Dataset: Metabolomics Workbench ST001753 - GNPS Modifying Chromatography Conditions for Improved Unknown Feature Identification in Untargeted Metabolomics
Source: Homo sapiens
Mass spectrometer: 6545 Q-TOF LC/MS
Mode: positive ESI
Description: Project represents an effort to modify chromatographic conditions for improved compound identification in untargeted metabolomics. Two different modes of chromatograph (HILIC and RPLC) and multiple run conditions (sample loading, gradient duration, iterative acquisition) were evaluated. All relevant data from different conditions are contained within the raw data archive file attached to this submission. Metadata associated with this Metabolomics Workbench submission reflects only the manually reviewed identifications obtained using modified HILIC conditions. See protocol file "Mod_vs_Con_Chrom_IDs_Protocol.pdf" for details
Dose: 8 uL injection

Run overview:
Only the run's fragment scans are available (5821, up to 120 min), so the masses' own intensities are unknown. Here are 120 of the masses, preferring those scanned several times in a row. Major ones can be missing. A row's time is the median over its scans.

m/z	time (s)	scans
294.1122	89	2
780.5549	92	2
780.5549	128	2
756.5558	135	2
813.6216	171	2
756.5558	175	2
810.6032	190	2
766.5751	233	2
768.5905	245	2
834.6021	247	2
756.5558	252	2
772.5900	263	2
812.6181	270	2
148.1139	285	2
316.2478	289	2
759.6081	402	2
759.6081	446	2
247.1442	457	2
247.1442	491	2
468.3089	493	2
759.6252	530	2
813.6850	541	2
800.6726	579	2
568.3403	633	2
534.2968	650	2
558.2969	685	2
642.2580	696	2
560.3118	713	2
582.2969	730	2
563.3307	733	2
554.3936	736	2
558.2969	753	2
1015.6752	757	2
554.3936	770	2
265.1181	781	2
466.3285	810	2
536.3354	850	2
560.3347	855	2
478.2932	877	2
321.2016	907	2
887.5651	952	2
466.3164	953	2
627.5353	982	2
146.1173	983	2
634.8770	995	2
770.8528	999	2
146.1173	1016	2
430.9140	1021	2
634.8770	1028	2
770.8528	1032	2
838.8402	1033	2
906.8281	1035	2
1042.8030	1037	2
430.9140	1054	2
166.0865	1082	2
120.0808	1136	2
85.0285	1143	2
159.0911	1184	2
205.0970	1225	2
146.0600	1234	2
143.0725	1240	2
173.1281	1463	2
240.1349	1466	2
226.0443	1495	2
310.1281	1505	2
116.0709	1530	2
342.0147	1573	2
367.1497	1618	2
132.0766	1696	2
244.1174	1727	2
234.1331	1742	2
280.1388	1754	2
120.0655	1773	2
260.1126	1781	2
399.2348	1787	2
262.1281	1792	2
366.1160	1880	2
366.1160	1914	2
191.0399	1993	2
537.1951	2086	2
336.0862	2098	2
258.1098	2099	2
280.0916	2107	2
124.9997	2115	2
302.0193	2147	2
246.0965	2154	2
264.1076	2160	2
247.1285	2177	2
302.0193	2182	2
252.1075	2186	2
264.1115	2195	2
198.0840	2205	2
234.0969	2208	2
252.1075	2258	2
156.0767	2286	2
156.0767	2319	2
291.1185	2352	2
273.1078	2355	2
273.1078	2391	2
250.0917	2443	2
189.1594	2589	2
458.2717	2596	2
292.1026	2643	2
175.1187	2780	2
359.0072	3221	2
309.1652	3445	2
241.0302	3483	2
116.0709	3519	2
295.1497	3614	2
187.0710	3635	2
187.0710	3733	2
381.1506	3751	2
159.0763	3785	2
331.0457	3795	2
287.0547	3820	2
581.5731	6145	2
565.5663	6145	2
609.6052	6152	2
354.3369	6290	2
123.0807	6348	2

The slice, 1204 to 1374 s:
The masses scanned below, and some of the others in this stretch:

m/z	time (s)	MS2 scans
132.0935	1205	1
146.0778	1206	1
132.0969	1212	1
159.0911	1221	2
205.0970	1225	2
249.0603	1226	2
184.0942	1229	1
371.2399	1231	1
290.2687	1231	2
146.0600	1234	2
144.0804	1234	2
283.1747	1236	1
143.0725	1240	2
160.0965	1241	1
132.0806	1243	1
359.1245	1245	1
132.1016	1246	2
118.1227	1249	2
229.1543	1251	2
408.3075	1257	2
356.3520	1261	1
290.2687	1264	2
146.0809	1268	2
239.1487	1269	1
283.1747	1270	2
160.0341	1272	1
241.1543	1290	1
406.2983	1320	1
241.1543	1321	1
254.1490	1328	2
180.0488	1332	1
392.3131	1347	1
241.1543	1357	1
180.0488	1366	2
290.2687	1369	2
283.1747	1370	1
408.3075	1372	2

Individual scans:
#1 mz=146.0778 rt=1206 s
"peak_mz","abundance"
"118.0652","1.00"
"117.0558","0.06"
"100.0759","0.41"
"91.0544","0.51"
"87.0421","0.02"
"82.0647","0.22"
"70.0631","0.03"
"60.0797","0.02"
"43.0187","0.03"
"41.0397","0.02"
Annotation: Unknown.

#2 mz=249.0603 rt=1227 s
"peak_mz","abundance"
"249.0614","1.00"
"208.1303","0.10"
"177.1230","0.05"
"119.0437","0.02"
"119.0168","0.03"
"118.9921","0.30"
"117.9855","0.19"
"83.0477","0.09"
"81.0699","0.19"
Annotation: Ranked ion formulas (unconfirmed): C13H11ClFN2+, score 0.26.

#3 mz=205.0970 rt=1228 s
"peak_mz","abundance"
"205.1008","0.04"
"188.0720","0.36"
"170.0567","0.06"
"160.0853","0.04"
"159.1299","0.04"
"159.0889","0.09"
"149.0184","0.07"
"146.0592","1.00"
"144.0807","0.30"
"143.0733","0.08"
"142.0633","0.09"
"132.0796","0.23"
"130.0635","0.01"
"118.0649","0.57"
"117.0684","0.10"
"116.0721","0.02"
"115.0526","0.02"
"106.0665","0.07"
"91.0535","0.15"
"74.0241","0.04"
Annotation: Putatively Tryptophan (C11H12N2O2, [M+H]+): C(=O)(O)C(N)Cc1c[nH]c2ccccc12. Belongs to Indoles and derivatives.
Annotated peaks:
- 74.0241 C2H4NO2+ (loss of C9H9N)
- 91.0535 C7H7+ (loss of C4H6N2O2)
- 118.0649 C8H8N+ from *c1c[nH]c2ccccc12
- 132.0796 C9H10N+ from *Cc1c[nH]c2ccccc12
- 144.0807 C10H10N+ (loss of CH3NO2)
- 146.0592 C9H8NO+ (loss of C2H5NO)

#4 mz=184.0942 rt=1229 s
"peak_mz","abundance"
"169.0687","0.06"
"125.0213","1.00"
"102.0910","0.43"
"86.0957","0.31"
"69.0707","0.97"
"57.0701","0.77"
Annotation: Ion C7H15NNaO3+, likely [M+Na]+ of C7H15NO3; structure open. This scan alone may not settle the call.
Annotated peaks:
- 57.0701 C4H9+ (loss of C3H6NNaO3)
- 69.0707 C5H9+ (loss of C2H6NNaO3)
- 86.0957 C5H12N+ (loss of C2H3NaO3)
- 102.0910 C5H12NO+ (loss of C2H3NaO2)
- 125.0213 C4H6NaO3+ (loss of C3H9N)

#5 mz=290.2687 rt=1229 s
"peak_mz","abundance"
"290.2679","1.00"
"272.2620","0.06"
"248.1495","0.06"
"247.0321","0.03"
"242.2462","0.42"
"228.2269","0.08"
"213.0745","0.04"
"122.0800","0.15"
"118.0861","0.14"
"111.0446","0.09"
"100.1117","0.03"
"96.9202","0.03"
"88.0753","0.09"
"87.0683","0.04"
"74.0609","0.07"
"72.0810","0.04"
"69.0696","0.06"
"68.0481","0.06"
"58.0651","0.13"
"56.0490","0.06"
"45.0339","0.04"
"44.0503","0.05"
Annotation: Ion C16H36NO3+, likely [M+H]+ of C16H35NO3; structure open.
Annotated peaks:
- 44.0503 C2H6N+
- 45.0339 C2H5O+
- 56.0490 C3H6N+
- 58.0651 C3H8N+
- 69.0696 C5H9+
- 72.0810 C4H10N+
- 74.0609 C3H8NO+
- 88.0753 C4H10NO+
- 100.1117 C6H14N+ (loss of C10H22O3)
- 118.0861 C5H12NO2+ (loss of C11H24O)
- 122.0800 C4H12NO3+ (loss of C12H24)
- 242.2462 C15H32NO+ (loss of CH4O2)
- 290.2679 C16H36NO3+ (precursor)

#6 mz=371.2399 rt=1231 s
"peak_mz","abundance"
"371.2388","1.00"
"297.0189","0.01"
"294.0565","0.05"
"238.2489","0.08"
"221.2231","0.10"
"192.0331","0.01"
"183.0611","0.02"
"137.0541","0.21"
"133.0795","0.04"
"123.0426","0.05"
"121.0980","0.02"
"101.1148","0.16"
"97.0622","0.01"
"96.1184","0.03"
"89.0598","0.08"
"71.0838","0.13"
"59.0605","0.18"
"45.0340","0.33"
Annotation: Small ions: 89.0598 C4H9O2+, 59.0605 C2H7N2+, 45.0340 C2H5O+.

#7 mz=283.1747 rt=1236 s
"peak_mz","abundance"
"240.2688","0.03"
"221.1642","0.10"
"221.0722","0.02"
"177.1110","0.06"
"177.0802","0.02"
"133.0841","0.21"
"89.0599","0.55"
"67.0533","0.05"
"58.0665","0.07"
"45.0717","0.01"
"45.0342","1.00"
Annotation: Tentatively Hexaethylene glycol, OCCOCCOCCOCCOCCOCCO (C12H26O7, [M+H]+). Likely class: Organooxygen compounds.
Chance of each structure for C12H26O7 [M+H]+:
- Hexaethylene glycol, OCCOCCOCCOCCOCCOCCO, p=0.68
- other, p=0.32
Annotated peaks:
- 45.0342 C2H5O+
- 67.0533 C5H7+
- 89.0599 C4H9O2+ (loss of C8H18O5)
- 177.1110 C8H17O4+ (loss of C4H10O3)

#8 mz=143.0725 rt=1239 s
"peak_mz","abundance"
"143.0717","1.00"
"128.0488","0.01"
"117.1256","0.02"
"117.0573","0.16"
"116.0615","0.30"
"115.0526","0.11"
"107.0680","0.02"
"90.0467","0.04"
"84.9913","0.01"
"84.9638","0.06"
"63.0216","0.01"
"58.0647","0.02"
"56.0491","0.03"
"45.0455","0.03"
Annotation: Mass differences fit HCN to 116.0615.

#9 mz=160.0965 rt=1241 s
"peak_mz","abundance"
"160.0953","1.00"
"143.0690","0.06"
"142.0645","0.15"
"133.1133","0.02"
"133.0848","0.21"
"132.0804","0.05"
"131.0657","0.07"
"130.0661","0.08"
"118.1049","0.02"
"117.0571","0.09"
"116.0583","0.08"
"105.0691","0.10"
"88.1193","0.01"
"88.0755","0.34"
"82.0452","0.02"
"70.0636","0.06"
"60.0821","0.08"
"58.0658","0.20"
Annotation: The ion is C7H14NO3+. This scan alone may not settle the call.

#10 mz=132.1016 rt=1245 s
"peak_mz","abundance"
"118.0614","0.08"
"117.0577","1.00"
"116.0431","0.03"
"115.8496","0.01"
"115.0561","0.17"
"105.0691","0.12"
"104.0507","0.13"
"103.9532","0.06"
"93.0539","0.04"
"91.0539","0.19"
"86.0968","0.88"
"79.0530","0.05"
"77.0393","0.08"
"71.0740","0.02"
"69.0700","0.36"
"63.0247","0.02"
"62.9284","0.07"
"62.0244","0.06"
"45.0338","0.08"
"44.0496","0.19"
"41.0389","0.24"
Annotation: [M+H]+ of C6H13NO2; probably Leucine, CC(C)CC(N)C(=O)O or a near isomer. Likely class: Carboxylic acids and derivatives.
Annotated peaks:
- 41.0389 C3H5+ (loss of C3H9NO2)
- 44.0496 C2H6N+ (loss of C4H8O2)
- 45.0338 C2H5O+ (loss of C4H9NO)
- 62.0244 CH4NO2+ (loss of C5H10)
- 69.0700 C5H9+ (loss of CH5NO2)
- 86.0968 C5H12N+ (loss of CH2O2)

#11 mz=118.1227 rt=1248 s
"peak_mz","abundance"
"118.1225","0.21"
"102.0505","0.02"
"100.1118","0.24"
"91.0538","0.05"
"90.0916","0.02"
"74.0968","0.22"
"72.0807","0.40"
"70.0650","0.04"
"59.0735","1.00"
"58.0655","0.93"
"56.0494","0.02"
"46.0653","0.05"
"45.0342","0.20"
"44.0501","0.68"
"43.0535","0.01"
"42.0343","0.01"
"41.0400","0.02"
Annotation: Likely N,N-Diethylethanolamine, CCN(CC)CCO (C6H15NO, [M+H]+). Likely class: Organonitrogen compounds.
Chance of each structure for C6H15NO [M+H]+:
- N,N-Diethylethanolamine, CCN(CC)CCO, p=0.80
- other, p=0.20
Annotated peaks:
- 44.0501 C2H6N+ (loss of C4H10O)
- 45.0342 C2H5O+ (loss of C4H11N)
- 46.0653 C2H8N+ (loss of C4H8O)
- 58.0655 C3H8N+ (loss of C3H8O)
- 72.0807 C4H10N+ (loss of C2H6O)
- 74.0968 C4H12N+ (loss of C2H4O)
- 100.1118 C6H14N+ (loss of H2O)
- 118.1225 C6H16NO+ (precursor)

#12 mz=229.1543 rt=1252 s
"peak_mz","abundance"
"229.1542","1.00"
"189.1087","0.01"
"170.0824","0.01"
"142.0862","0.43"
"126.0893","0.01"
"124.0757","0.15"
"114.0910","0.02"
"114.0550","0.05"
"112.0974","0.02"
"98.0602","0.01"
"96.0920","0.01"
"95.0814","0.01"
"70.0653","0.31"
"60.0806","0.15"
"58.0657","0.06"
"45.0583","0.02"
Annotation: Likely Tmap, CC(C(=O)N1CCCC1C(=O)[O-])[N+](C)(C)C (C11H21N2O3, [M]+). Likely class: Carboxylic acids and derivatives.
Chance of each structure for C11H20N2O3 [M]+:
- Tmap, CC(C(=O)N1CCCC1C(=O)[O-])[N+](C)(C)C, p=0.70
- other, p=0.30
Annotated peaks:
- 58.0657 C3H8N+ (loss of C8H13NO3)
- 60.0806 C3H10N+ protonated trimethylamine
- 70.0653 C4H8N+ pyrrolinium (proline/pyrrolidine immonium)
- 114.0550 C5H8NO2+ (loss of C6H13NO)
- 114.0910 C6H12NO+ (loss of C5H9NO2)
- 124.0757 C7H10NO+ (loss of C4H11NO2)
- 142.0862 C7H12NO2+ (loss of C4H9NO)
- 229.1542 C11H21N2O3+ (precursor)

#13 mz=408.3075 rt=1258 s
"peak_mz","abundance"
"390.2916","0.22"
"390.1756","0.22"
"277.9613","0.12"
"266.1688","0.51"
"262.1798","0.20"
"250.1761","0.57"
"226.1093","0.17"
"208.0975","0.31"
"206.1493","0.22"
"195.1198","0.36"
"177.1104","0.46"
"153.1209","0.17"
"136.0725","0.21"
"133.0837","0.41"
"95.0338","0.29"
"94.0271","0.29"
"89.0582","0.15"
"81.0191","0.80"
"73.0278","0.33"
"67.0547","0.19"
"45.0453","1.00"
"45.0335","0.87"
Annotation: Small ions: 73.0278 C3H5O2+, 67.0547 C5H7+, 45.0335 C2H5O+.

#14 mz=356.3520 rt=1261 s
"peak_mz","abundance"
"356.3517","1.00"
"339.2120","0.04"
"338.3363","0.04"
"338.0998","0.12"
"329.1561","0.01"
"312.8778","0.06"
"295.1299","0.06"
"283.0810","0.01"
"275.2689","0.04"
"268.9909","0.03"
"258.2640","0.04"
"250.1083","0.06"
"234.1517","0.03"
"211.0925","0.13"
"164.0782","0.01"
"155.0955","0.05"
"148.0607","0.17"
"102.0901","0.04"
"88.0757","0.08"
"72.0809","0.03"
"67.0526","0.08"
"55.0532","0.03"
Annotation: Ion formula probably C22H46NO2+. The call may need more than this one scan.

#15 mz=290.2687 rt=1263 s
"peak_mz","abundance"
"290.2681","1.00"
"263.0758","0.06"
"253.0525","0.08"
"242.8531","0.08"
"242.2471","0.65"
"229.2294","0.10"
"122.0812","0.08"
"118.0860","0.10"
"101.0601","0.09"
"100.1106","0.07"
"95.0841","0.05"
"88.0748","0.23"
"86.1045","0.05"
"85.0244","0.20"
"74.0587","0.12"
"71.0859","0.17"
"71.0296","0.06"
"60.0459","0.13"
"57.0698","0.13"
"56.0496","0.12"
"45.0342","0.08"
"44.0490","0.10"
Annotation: Ion formula probably C16H36NO3+.
Annotated peaks:
- 44.0490 C2H6N+
- 45.0342 C2H5O+
- 56.0496 C3H6N+
- 57.0698 C4H9+
- 71.0859 C5H11+
- 88.0748 C4H10NO+
- 101.0601 C5H9O2+
- 118.0860 C5H12NO2+ (loss of C11H24O)
- 122.0812 C4H12NO3+ (loss of C12H24)
- 242.2471 C15H32NO+ (loss of CH4O2)
- 290.2681 C16H36NO3+ (precursor)

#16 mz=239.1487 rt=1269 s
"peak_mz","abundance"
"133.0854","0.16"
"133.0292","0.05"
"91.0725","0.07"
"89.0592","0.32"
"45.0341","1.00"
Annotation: [M+H]+ of C10H22O6; probably pentaethylene glycol, OCCOCCOCCOCCOCCO or a near isomer. Likely class: Organooxygen compounds.
Chance of each structure for C10H22O6 [M+H]+:
- pentaethylene glycol, OCCOCCOCCOCCOCCO, p=0.38
- other, p=0.62
Annotated peaks:
- 45.0341 C2H5O+ (loss of C8H18O5)
- 89.0592 C4H9O2+ (loss of C6H14O4)
- 133.0854 C6H13O3+ (loss of C4H10O3)

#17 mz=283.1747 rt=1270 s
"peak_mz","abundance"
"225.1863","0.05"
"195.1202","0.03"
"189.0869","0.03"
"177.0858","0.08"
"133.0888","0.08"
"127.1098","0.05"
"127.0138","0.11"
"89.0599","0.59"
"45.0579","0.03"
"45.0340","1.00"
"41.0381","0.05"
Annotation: Tentatively Hexaethylene glycol, OCCOCCOCCOCCOCCOCCO (C12H26O7, [M+H]+). Likely class: Organooxygen compounds.
Chance of each structure for C12H26O7 [M+H]+:
- Hexaethylene glycol, OCCOCCOCCOCCOCCOCCO, p=0.69
- other, p=0.31
Annotated peaks:
- 41.0381 C3H5+
- 45.0340 C2H5O+
- 89.0599 C4H9O2+ (loss of C8H18O5)

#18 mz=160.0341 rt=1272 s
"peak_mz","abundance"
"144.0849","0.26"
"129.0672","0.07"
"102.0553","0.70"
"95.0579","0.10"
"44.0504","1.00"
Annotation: No annotation.

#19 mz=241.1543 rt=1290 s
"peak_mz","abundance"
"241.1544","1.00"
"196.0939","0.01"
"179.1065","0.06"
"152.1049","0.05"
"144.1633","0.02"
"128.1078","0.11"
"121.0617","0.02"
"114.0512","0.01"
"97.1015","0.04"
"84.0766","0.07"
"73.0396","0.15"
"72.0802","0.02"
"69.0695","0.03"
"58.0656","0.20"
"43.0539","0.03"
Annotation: Ion formula probably C12H21N2O3+.
Annotated peaks:
- 43.0539 C3H7+ (loss of C9H14N2O3)
- 58.0656 C3H8N+ (loss of C9H13NO3)
- 69.0695 C5H9+ (loss of C7H12N2O3)
- 72.0802 C4H10N+ (loss of C8H11NO3)
- 73.0396 C2H5N2O+ (loss of C10H16O2)
- 97.1015 C7H13+ (loss of C5H8N2O3)
- 121.0617 C3H9N2O3+ (loss of C9H12)
- 128.1078 C7H14NO+ (loss of C5H7NO2)
- 179.1065 C11H15O2+ (loss of CH6N2O)
- 241.1544 C12H21N2O3+ (precursor)

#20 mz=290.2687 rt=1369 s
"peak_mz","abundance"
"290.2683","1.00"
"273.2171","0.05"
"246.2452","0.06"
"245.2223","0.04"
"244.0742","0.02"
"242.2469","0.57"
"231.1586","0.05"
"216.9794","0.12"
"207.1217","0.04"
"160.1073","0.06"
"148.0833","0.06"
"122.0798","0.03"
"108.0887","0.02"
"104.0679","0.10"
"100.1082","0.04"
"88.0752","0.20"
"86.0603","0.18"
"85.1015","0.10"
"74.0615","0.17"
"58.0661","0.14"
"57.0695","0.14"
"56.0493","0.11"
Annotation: Ion C16H36NO3+, likely [M+H]+ of C16H35NO3; structure open.
Annotated peaks:
- 56.0493 C3H6N+
- 57.0695 C4H9+
- 58.0661 C3H8N+
- 85.1015 C6H13+
- 86.0603 C4H8NO+
- 88.0752 C4H10NO+
- 242.2469 C15H32NO+ (loss of CH4O2)
- 290.2683 C16H36NO3+ (precursor)

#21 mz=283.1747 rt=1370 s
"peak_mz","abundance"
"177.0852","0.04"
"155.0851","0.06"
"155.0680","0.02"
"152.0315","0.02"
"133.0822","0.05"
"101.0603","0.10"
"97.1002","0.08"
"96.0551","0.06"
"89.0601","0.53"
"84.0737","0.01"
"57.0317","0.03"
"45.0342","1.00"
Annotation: Tentatively Hexaethylene glycol, OCCOCCOCCOCCOCCOCCO (C12H26O7, [M+H]+). Likely class: Organooxygen compounds.
Chance of each structure for C12H26O7 [M+H]+:
- Hexaethylene glycol, OCCOCCOCCOCCOCCOCCO, p=0.68
- other, p=0.32
Annotated peaks:
- 45.0342 C2H5O+
- 89.0601 C4H9O2+ (loss of C8H18O5)
- 97.1002 C7H13+
- 101.0603 C5H9O2+

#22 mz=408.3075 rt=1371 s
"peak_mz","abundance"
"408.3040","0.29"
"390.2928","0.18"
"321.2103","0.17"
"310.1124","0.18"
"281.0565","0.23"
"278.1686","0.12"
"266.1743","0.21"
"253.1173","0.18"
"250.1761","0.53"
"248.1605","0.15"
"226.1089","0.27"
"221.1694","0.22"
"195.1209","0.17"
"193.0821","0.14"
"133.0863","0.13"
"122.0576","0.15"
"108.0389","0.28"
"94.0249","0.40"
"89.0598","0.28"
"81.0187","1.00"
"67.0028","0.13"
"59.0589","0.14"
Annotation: Small ions: 133.0863 C6H13O3+, 89.0598 C4H9O2+.

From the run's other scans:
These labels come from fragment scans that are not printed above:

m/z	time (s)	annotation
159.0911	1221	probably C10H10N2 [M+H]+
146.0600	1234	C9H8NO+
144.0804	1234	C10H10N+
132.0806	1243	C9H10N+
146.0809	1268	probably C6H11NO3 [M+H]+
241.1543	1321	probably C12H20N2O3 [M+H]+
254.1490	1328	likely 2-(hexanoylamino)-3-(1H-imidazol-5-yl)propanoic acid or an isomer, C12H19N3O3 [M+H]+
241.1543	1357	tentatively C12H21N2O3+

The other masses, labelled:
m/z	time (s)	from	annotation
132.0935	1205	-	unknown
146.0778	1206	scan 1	unknown
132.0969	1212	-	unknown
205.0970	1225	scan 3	putatively Tryptophan, C11H12N2O2 [M+H]+
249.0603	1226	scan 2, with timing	probably [M+2Na-H]+ of the molecule that gives 205.0970 (putatively Tryptophan)
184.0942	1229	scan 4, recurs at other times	probably C7H15NO3 [M+Na]+ (perhaps background, or a peak's tail)
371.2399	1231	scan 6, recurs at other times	unknown (perhaps background, or a peak's tail)
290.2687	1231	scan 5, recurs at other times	probably C16H35NO3 [M+H]+ (perhaps background, or a peak's tail)
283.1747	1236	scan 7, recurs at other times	tentatively Hexaethylene glycol, C12H26O7 [M+H]+, usually a lab contaminant (perhaps background, or a peak's tail)
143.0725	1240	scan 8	unknown
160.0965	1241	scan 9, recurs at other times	probably C7H14NO3+ (perhaps background, or a peak's tail)
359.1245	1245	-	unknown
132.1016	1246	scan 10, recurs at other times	likely Leucine or an isomer, C6H13NO2 [M+H]+ (perhaps background, or a peak's tail)
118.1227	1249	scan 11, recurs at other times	likely N,N-Diethylethanolamine, C6H15NO [M+H]+, usually a lab contaminant (perhaps background, or a peak's tail)
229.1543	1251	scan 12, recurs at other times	likely Tmap, C11H21N2O3 [M]+ (perhaps background, or a peak's tail)
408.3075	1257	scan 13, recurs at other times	unknown (perhaps background, or a peak's tail)
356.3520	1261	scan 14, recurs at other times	tentatively C22H46NO2+ (perhaps background, or a peak's tail)
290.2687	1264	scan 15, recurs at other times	tentatively C16H36NO3+ (perhaps background, or a peak's tail)
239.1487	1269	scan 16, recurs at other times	likely pentaethylene glycol or an isomer, C10H22O6 [M+H]+, usually a lab contaminant (perhaps background, or a peak's tail)
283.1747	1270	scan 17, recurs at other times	tentatively Hexaethylene glycol, C12H26O7 [M+H]+, usually a lab contaminant (perhaps background, or a peak's tail)
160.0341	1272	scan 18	unknown
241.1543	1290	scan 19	tentatively C12H21N2O3+
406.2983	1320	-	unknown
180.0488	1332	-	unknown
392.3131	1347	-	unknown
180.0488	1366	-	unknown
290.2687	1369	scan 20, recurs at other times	probably C16H35NO3 [M+H]+ (perhaps background, or a peak's tail)
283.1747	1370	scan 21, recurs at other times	tentatively Hexaethylene glycol, C12H26O7 [M+H]+, usually a lab contaminant (perhaps background, or a peak's tail)
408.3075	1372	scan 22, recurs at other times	unknown (perhaps background, or a peak's tail)

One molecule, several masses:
- At 1225 s, 2 masses probably come from one molecule, putatively Tryptophan (C11H12N2O2): 205.0970 [M+H]+ and 249.0603 [M+2Na-H]+.